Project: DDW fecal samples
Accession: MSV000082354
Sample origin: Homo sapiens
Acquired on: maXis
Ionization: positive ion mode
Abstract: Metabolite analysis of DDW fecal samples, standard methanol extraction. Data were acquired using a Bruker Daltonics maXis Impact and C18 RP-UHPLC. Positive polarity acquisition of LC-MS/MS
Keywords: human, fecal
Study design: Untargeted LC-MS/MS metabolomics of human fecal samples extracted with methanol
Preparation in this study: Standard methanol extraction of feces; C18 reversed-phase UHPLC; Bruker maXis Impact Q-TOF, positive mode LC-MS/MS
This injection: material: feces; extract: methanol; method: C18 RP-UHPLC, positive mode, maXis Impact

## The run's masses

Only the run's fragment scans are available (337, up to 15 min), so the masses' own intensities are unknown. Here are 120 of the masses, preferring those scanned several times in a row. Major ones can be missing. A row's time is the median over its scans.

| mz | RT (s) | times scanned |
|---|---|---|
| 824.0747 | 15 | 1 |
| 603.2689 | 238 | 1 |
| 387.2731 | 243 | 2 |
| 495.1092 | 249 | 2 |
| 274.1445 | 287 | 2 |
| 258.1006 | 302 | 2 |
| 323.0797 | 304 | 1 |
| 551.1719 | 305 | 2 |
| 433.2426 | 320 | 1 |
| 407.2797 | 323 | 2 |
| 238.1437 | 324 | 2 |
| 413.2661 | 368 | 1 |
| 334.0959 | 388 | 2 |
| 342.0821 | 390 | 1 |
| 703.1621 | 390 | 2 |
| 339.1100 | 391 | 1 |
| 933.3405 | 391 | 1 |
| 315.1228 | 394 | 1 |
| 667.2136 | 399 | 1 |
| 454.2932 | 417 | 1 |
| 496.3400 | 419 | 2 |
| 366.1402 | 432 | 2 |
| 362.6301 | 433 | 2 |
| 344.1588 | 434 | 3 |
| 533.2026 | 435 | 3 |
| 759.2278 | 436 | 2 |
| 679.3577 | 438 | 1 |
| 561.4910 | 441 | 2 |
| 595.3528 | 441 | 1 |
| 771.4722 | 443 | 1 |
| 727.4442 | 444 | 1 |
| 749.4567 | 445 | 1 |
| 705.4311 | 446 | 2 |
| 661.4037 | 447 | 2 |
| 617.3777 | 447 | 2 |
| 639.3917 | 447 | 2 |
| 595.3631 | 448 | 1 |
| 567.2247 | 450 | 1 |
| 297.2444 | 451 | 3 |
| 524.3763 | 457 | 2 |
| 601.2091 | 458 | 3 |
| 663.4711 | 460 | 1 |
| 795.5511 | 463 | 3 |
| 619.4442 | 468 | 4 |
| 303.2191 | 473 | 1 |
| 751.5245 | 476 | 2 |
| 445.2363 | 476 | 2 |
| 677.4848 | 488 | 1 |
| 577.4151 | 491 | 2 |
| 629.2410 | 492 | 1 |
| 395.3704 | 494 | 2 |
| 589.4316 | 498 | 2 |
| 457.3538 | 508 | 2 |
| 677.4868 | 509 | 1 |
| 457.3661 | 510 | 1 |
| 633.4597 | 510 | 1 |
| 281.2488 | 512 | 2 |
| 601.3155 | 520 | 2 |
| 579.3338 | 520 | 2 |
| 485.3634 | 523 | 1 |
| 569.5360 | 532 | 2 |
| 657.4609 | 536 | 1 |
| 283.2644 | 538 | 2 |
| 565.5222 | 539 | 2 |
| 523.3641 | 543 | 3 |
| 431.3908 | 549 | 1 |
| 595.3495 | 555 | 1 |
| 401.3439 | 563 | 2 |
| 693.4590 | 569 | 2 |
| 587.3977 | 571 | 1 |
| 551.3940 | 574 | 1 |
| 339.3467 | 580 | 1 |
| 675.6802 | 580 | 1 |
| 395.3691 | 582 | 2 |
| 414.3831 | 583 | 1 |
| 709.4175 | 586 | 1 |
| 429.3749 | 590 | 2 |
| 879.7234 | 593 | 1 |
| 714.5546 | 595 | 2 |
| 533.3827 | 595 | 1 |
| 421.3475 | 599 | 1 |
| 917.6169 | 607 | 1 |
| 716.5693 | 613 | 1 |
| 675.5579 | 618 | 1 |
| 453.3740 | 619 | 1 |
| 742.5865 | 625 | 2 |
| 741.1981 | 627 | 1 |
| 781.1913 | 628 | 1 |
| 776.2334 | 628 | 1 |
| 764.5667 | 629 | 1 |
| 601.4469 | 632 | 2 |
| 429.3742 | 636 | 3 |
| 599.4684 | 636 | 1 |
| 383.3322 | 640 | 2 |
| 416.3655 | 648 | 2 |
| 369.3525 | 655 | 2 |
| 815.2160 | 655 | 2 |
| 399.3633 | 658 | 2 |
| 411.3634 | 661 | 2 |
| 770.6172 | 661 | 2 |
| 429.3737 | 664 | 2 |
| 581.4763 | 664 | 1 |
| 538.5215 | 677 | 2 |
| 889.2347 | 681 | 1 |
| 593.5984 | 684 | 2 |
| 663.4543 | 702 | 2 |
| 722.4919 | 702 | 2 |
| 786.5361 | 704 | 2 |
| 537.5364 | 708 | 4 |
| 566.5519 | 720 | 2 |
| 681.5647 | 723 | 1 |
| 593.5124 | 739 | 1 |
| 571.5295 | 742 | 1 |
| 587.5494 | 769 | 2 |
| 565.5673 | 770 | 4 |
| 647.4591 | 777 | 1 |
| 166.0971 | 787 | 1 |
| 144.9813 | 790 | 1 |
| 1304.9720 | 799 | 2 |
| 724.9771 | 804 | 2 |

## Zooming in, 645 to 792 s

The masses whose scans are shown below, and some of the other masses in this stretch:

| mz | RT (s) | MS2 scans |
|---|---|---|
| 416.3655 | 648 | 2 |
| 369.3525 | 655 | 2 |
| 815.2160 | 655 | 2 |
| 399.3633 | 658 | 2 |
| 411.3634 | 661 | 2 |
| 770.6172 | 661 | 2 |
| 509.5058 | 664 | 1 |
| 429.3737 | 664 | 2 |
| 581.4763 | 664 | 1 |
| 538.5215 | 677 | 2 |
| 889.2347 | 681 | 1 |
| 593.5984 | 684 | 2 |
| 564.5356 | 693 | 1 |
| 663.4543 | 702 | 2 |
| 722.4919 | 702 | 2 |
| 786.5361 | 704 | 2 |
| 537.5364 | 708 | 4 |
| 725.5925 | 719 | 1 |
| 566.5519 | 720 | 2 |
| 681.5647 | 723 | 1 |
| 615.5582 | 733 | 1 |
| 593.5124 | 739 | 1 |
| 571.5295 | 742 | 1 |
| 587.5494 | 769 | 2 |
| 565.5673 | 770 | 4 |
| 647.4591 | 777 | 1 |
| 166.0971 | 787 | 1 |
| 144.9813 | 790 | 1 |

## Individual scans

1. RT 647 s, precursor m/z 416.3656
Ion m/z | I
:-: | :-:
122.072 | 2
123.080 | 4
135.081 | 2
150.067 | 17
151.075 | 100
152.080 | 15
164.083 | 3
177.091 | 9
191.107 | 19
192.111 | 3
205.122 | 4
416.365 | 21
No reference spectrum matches. Ranked ion formulas (unconfirmed): C26H46N3O+ 0.44.

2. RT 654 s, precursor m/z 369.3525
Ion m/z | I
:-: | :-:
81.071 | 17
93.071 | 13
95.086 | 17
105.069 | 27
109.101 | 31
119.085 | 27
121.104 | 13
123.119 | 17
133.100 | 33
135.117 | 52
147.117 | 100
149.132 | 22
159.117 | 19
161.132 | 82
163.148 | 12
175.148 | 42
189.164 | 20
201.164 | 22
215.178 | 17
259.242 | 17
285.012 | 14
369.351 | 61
Ion formula C27H45+; adduct and structure open.
Annotated peaks:
369.351 C27H45+ (precursor)
259.242 C19H31+
215.178 C16H23+
201.164 C15H21+
189.164 C14H21+
175.148 C13H19+
163.148 C12H19+
161.132 C12H17+
159.117 C12H15+
149.132 C11H17+
147.117 C11H15+
135.117 C10H15+
133.100 C10H13+
123.119 C9H15+
119.085 C9H11+
109.101 C8H13+
105.069 C8H9+
95.086 C7H11+
93.071 C7H9+
81.071 C6H9+

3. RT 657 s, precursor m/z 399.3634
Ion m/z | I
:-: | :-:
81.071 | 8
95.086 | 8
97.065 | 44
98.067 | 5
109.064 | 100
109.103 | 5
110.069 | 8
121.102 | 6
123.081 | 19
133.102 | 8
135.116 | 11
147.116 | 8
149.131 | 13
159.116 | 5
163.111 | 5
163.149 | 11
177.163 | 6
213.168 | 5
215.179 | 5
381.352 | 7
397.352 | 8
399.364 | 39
Ion C28H47O+, likely [M+H]+ of C28H46O; structure open.
Annotated peaks:
399.364 C28H47O+ (precursor)
381.352 C28H45+
215.179 C16H23+
177.163 C13H21+
163.149 C12H19+
163.111 C11H15O+
159.116 C12H15+
149.131 C11H17+
147.116 C11H15+
135.116 C10H15+
133.102 C10H13+
123.081 C8H11O+
121.102 C9H13+
109.103 C8H13+
109.064 C7H9O+
97.065 C6H9O+
95.086 C7H11+
81.071 C6H9+

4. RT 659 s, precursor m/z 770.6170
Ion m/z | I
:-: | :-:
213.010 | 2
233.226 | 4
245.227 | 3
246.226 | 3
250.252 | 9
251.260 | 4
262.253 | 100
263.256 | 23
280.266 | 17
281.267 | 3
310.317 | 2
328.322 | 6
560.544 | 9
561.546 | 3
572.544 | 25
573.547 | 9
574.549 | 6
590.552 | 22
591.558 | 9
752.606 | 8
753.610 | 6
Lipid HexCer 38:2;O3 (C44H83NO9, [M+H]+); chains and positions are not fixed.
Annotated peaks:
752.606 C44H82NO8+
590.552 C38H72NO3+
572.544 C38H70NO2+
560.544 C37H70NO2+
328.322 C20H42NO2+
280.266 C18H34NO+
262.253 C18H32N+
250.252 C17H32N+
233.226 C17H29+

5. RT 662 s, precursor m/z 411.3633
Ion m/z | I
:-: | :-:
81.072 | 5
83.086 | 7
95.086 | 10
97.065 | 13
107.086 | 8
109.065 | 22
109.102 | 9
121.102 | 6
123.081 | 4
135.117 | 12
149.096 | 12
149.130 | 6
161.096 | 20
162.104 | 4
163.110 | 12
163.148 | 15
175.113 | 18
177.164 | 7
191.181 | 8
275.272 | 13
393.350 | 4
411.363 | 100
Ion formula C29H47O+; adduct and structure open. Likely class: Steroids and steroid derivatives.
Annotated peaks:
411.363 C29H47O+ (precursor)
393.350 C29H45+
275.272 C20H35+
191.181 C14H23+
177.164 C13H21+
175.113 C12H15O+
163.148 C12H19+
163.110 C11H15O+
161.096 C11H13O+
149.096 C10H13O+
135.117 C10H15+
123.081 C8H11O+
121.102 C9H13+
109.102 C8H13+
109.065 C7H9O+
107.086 C8H11+
97.065 C6H9O+
95.086 C7H11+
83.086 C6H11+
81.072 C6H9+

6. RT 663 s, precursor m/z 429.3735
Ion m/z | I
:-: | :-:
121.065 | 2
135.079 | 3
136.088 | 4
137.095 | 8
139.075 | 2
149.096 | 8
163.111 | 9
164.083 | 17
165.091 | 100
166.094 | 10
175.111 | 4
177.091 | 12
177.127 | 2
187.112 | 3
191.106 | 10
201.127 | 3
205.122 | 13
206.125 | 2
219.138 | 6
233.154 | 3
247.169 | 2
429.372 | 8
Ion C29H49O2+, likely [M+H]+ of C29H48O2; structure open.
Annotated peaks:
429.372 C29H49O2+ (precursor)
219.138 C14H19O2+
205.122 C13H17O2+
191.106 C12H15O2+
177.091 C11H13O2+
165.091 C10H13O2+
163.111 C11H15O+
149.096 C10H13O+
137.095 C9H13O+

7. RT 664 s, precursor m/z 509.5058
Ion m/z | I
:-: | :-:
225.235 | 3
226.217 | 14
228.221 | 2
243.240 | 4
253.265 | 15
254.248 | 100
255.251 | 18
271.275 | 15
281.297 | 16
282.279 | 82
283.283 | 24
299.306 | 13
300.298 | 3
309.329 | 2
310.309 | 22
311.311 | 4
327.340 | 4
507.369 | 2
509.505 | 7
[M+H]+ of C32H64N2O2; a weak lead is N-[2-(tetradecanoylamino)ethyl]hexadecanamide, CCCCCCCCCCCCCCCC(=O)NCCNC(=O)CCCCCCCCCCCCC or something close to it.
Annotated peaks:
509.505 C32H65N2O2+ (precursor)
310.309 C20H40NO+
299.306 C18H39N2O+
282.279 C18H36NO+
281.297 C18H37N2+
271.275 C16H35N2O+
254.248 C16H32NO+
253.265 C16H33N2+
226.217 C14H28NO+

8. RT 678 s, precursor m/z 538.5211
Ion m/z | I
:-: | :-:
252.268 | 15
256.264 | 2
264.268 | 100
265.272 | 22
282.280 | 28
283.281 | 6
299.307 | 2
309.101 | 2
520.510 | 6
[M+H]+ of Cer 18:1;O2/16:0, C34H67NO3 (rule-based lipid annotation). Double-bond positions are not determined.
Annotated peaks:
520.510 C34H66NO2+
282.280 C18H36NO+
264.268 C18H34N+
252.268 C17H34N+

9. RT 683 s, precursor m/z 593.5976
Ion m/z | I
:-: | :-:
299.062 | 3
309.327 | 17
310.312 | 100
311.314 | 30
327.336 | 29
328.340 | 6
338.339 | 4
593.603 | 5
[M+H]+ of C38H76N2O2; probably CCCCCCCCCCCCCCCCCC(=O)NCCNC(=O)CCCCCCCCCCCCCCCCC or a near isomer.
Annotated peaks:
593.603 C38H77N2O2+ (precursor)
327.336 C20H43N2O+
310.312 C20H40NO+
309.327 C20H41N2+

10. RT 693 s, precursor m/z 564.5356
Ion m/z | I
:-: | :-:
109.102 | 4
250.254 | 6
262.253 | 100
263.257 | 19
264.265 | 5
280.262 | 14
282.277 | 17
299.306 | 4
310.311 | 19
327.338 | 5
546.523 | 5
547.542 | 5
A weak lead: Cer 36:2;O2, C36H69NO3, [M+H]+.
Annotated peaks:
546.523 C36H68NO2+
310.311 C20H40NO+
282.277 C18H36NO+
280.262 C18H34NO+
262.253 C18H32N+
250.254 C17H32N+
109.102 C8H13+

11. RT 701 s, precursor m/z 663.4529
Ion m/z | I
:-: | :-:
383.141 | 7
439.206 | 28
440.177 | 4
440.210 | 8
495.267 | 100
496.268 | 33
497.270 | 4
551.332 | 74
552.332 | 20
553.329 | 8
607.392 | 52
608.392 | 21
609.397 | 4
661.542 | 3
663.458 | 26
C42H63O4P, seen as [M+H]+. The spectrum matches Tris(2,4-di-tert-butylphenyl)phosphate, CC(C)(C)c1ccc(OP(=O)(Oc2ccc(C(C)(C)C)cc2C(C)(C)C)Oc2ccc(C(C)(C)C)cc2C(C)(C)C)c(C(C)(C)C)c1 (MSI level 2).
Annotated peaks:
663.458 C42H64O4P+ (precursor)
607.392 C38H56O4P+
551.332 C34H48O4P+
495.267 C30H40O4P+
439.206 C26H32O4P+
383.141 C22H24O4P+

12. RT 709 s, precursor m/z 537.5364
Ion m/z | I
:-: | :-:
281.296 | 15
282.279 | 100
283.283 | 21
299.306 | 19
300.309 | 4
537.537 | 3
[M+H]+ of C34H68N2O2; a weak lead is N-[2-(hexadecanoylamino)ethyl]hexadecanamide, CCCCCCCCCCCCCCCC(=O)NCCNC(=O)CCCCCCCCCCCCCCC or something close to it.
Annotated peaks:
537.537 C34H69N2O2+ (precursor)
299.306 C18H39N2O+
282.279 C18H36NO+
281.296 C18H37N2+

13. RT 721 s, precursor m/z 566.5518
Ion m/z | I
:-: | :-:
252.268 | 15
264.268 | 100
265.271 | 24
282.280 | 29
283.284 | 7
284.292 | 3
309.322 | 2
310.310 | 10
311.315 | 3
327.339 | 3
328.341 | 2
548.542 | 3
[M+H]+ of Cer 18:1;O2/18:0, C36H71NO3 (rule-based lipid annotation).
Annotated peaks:
310.310 C20H40NO+
282.280 C18H36NO+
264.268 C18H34N+
252.268 C17H34N+

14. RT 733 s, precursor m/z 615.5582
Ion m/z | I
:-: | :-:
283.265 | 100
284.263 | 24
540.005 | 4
[M+H]+ of C37H74O6; a weak lead is CCCCCCCCCCCCCCCC(=O)OCCOCCOCCOCCOCCCCCCCCCCCCC or something close to it. This scan alone may not settle the call.
Annotated peaks:
283.265 C18H35O2+

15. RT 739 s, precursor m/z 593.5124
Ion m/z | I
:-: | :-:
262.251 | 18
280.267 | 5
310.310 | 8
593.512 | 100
Ion formula C35H70NaO5+; adduct and structure open. Another ion of the same compound would help confirm this.

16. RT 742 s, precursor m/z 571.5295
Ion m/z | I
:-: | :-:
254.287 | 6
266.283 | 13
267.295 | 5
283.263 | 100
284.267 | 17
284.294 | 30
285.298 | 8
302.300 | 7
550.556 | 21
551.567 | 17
[M+H]+ of C35H70O5; a weak lead is 2-[2-(2-tridecoxyethoxy)ethoxy]ethyl hexadecanoate, CCCCCCCCCCCCCCCC(=O)OCCOCCOCCOCCCCCCCCCCCCC or something close to it.
Annotated peaks:
283.263 C18H35O2+

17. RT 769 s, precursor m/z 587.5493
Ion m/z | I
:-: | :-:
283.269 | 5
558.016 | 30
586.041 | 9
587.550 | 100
Ion formula C36H72N2NaO2+; adduct and structure open. Another ion of the same compound would help confirm this.

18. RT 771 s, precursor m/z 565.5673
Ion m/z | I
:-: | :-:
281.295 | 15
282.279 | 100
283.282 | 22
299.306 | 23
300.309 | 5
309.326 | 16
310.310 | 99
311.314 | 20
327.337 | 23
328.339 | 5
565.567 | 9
[M+H]+ of C36H72N2O2; probably N-[2-(hexadecanoylamino)ethyl]octadecanamide, CCCCCCCCCCCCCCCCCC(=O)NCCNC(=O)CCCCCCCCCCCCCCC or a near isomer.
Annotated peaks:
565.567 C36H73N2O2+ (precursor)
327.337 C20H43N2O+
310.310 C20H40NO+
309.326 C20H41N2+
299.306 C18H39N2O+
282.279 C18H36NO+
281.295 C18H37N2+

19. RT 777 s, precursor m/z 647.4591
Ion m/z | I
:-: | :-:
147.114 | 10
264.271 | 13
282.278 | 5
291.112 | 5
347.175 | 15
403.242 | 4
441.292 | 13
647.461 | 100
Ion C42H64O3P+, likely [M+H]+ of C42H63O3P; structure open.
Annotated peaks:
647.461 C42H64O3P+ (precursor)
403.242 C24H36O3P+
347.175 C20H28O3P+
291.112 C16H20O3P+

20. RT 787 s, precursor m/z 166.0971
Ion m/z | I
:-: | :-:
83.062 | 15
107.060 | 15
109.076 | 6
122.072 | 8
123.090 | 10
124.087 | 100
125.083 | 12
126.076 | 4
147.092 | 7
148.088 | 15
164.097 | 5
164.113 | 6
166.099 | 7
Ion C8H12N3O+, likely [M+H]+ of C8H11N3O; structure open.
Annotated peaks:
148.088 C8H10N3+
124.087 C6H10N3+
123.090 C7H11N2+
122.072 C6H8N3+
109.076 C6H9N2+
107.060 C6H7N2+
83.062 C4H7N2+

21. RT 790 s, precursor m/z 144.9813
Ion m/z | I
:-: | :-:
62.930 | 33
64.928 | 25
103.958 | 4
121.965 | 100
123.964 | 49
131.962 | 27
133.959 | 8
Likely inorganic or metal-containing ion.

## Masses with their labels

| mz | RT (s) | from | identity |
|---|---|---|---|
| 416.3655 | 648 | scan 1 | unlabelled |
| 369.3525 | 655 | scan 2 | C27H45+ |
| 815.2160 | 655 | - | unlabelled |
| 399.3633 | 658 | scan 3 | probably C28H46O [M+H]+ |
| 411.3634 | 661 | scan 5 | C29H47O+ |
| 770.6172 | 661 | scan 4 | HexCer 38:2;O3, C44H83NO9 [M+H]+ |
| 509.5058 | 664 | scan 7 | tentatively N-[2-(tetradecanoylamino)ethyl]hexadecanamide or an isomer, C32H64N2O2 [M+H]+, usually a lab contaminant |
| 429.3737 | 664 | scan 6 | probably C29H48O2 [M+H]+ |
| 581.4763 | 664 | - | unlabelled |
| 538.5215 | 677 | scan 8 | Cer 18:1;O2/16:0, C34H67NO3 [M+H]+ |
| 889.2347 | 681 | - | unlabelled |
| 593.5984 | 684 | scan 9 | likely CCCCCCCCCCCCCCCCCC(=O)NCCNC(=O)CCCCCCCCCCCCCCCCC or an isomer, C38H76N2O2 [M+H]+, usually a lab contaminant |
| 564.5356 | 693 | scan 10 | tentatively Cer 36:2;O2, C36H69NO3 [M+H]+ |
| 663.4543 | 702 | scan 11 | putatively Tris(2,4-di-tert-butylphenyl)phosphate, C42H63O4P [M+H]+, usually a lab contaminant |
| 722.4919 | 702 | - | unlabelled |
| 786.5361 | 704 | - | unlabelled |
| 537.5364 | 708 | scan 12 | tentatively N-[2-(hexadecanoylamino)ethyl]hexadecanamide or an isomer, C34H68N2O2 [M+H]+, usually a lab contaminant |
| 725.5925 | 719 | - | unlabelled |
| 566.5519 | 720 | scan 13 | Cer 18:1;O2/18:0, C36H71NO3 [M+H]+ |
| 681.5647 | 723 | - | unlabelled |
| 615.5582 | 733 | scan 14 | tentatively CCCCCCCCCCCCCCCC(=O)OCCOCCOCCOCCOCCCCCCCCCCCCC or an isomer, C37H74O6 [M+H]+, usually a lab contaminant |
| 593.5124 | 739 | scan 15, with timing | probably [M+Na]+ of the molecule that gives 571.5295 (C35H70O5), usually a lab contaminant |
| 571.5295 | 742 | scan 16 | tentatively 2-[2-(2-tridecoxyethoxy)ethoxy]ethyl hexadecanoate or an isomer, C35H70O5 [M+H]+, usually a lab contaminant |
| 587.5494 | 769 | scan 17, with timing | probably [M+Na]+ of the molecule that gives 565.5673 (likely N-[2-(hexadecanoylamino)ethyl]octadecanamide or an isomer), usually a lab contaminant |
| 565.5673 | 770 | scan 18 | likely N-[2-(hexadecanoylamino)ethyl]octadecanamide or an isomer, C36H72N2O2 [M+H]+, usually a lab contaminant |
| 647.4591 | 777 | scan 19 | probably C42H63O3P [M+H]+ |
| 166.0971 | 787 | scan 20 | probably C8H11N3O [M+H]+ |
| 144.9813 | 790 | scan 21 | probably an inorganic or metal-containing ion |

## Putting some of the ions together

- At 742 s, 2 masses probably come from one molecule, tentatively 2-[2-(2-tridecoxyethoxy)ethoxy]ethyl hexadecanoate or an isomer (C35H70O5), usually a lab contaminant: 571.5295 [M+H]+ and 593.5124 [M+Na]+.
- At 770 s, 2 masses probably come from one molecule, likely N-[2-(hexadecanoylamino)ethyl]octadecanamide or an isomer (C36H72N2O2), usually a lab contaminant: 565.5673 [M+H]+ and 587.5494 [M+Na]+.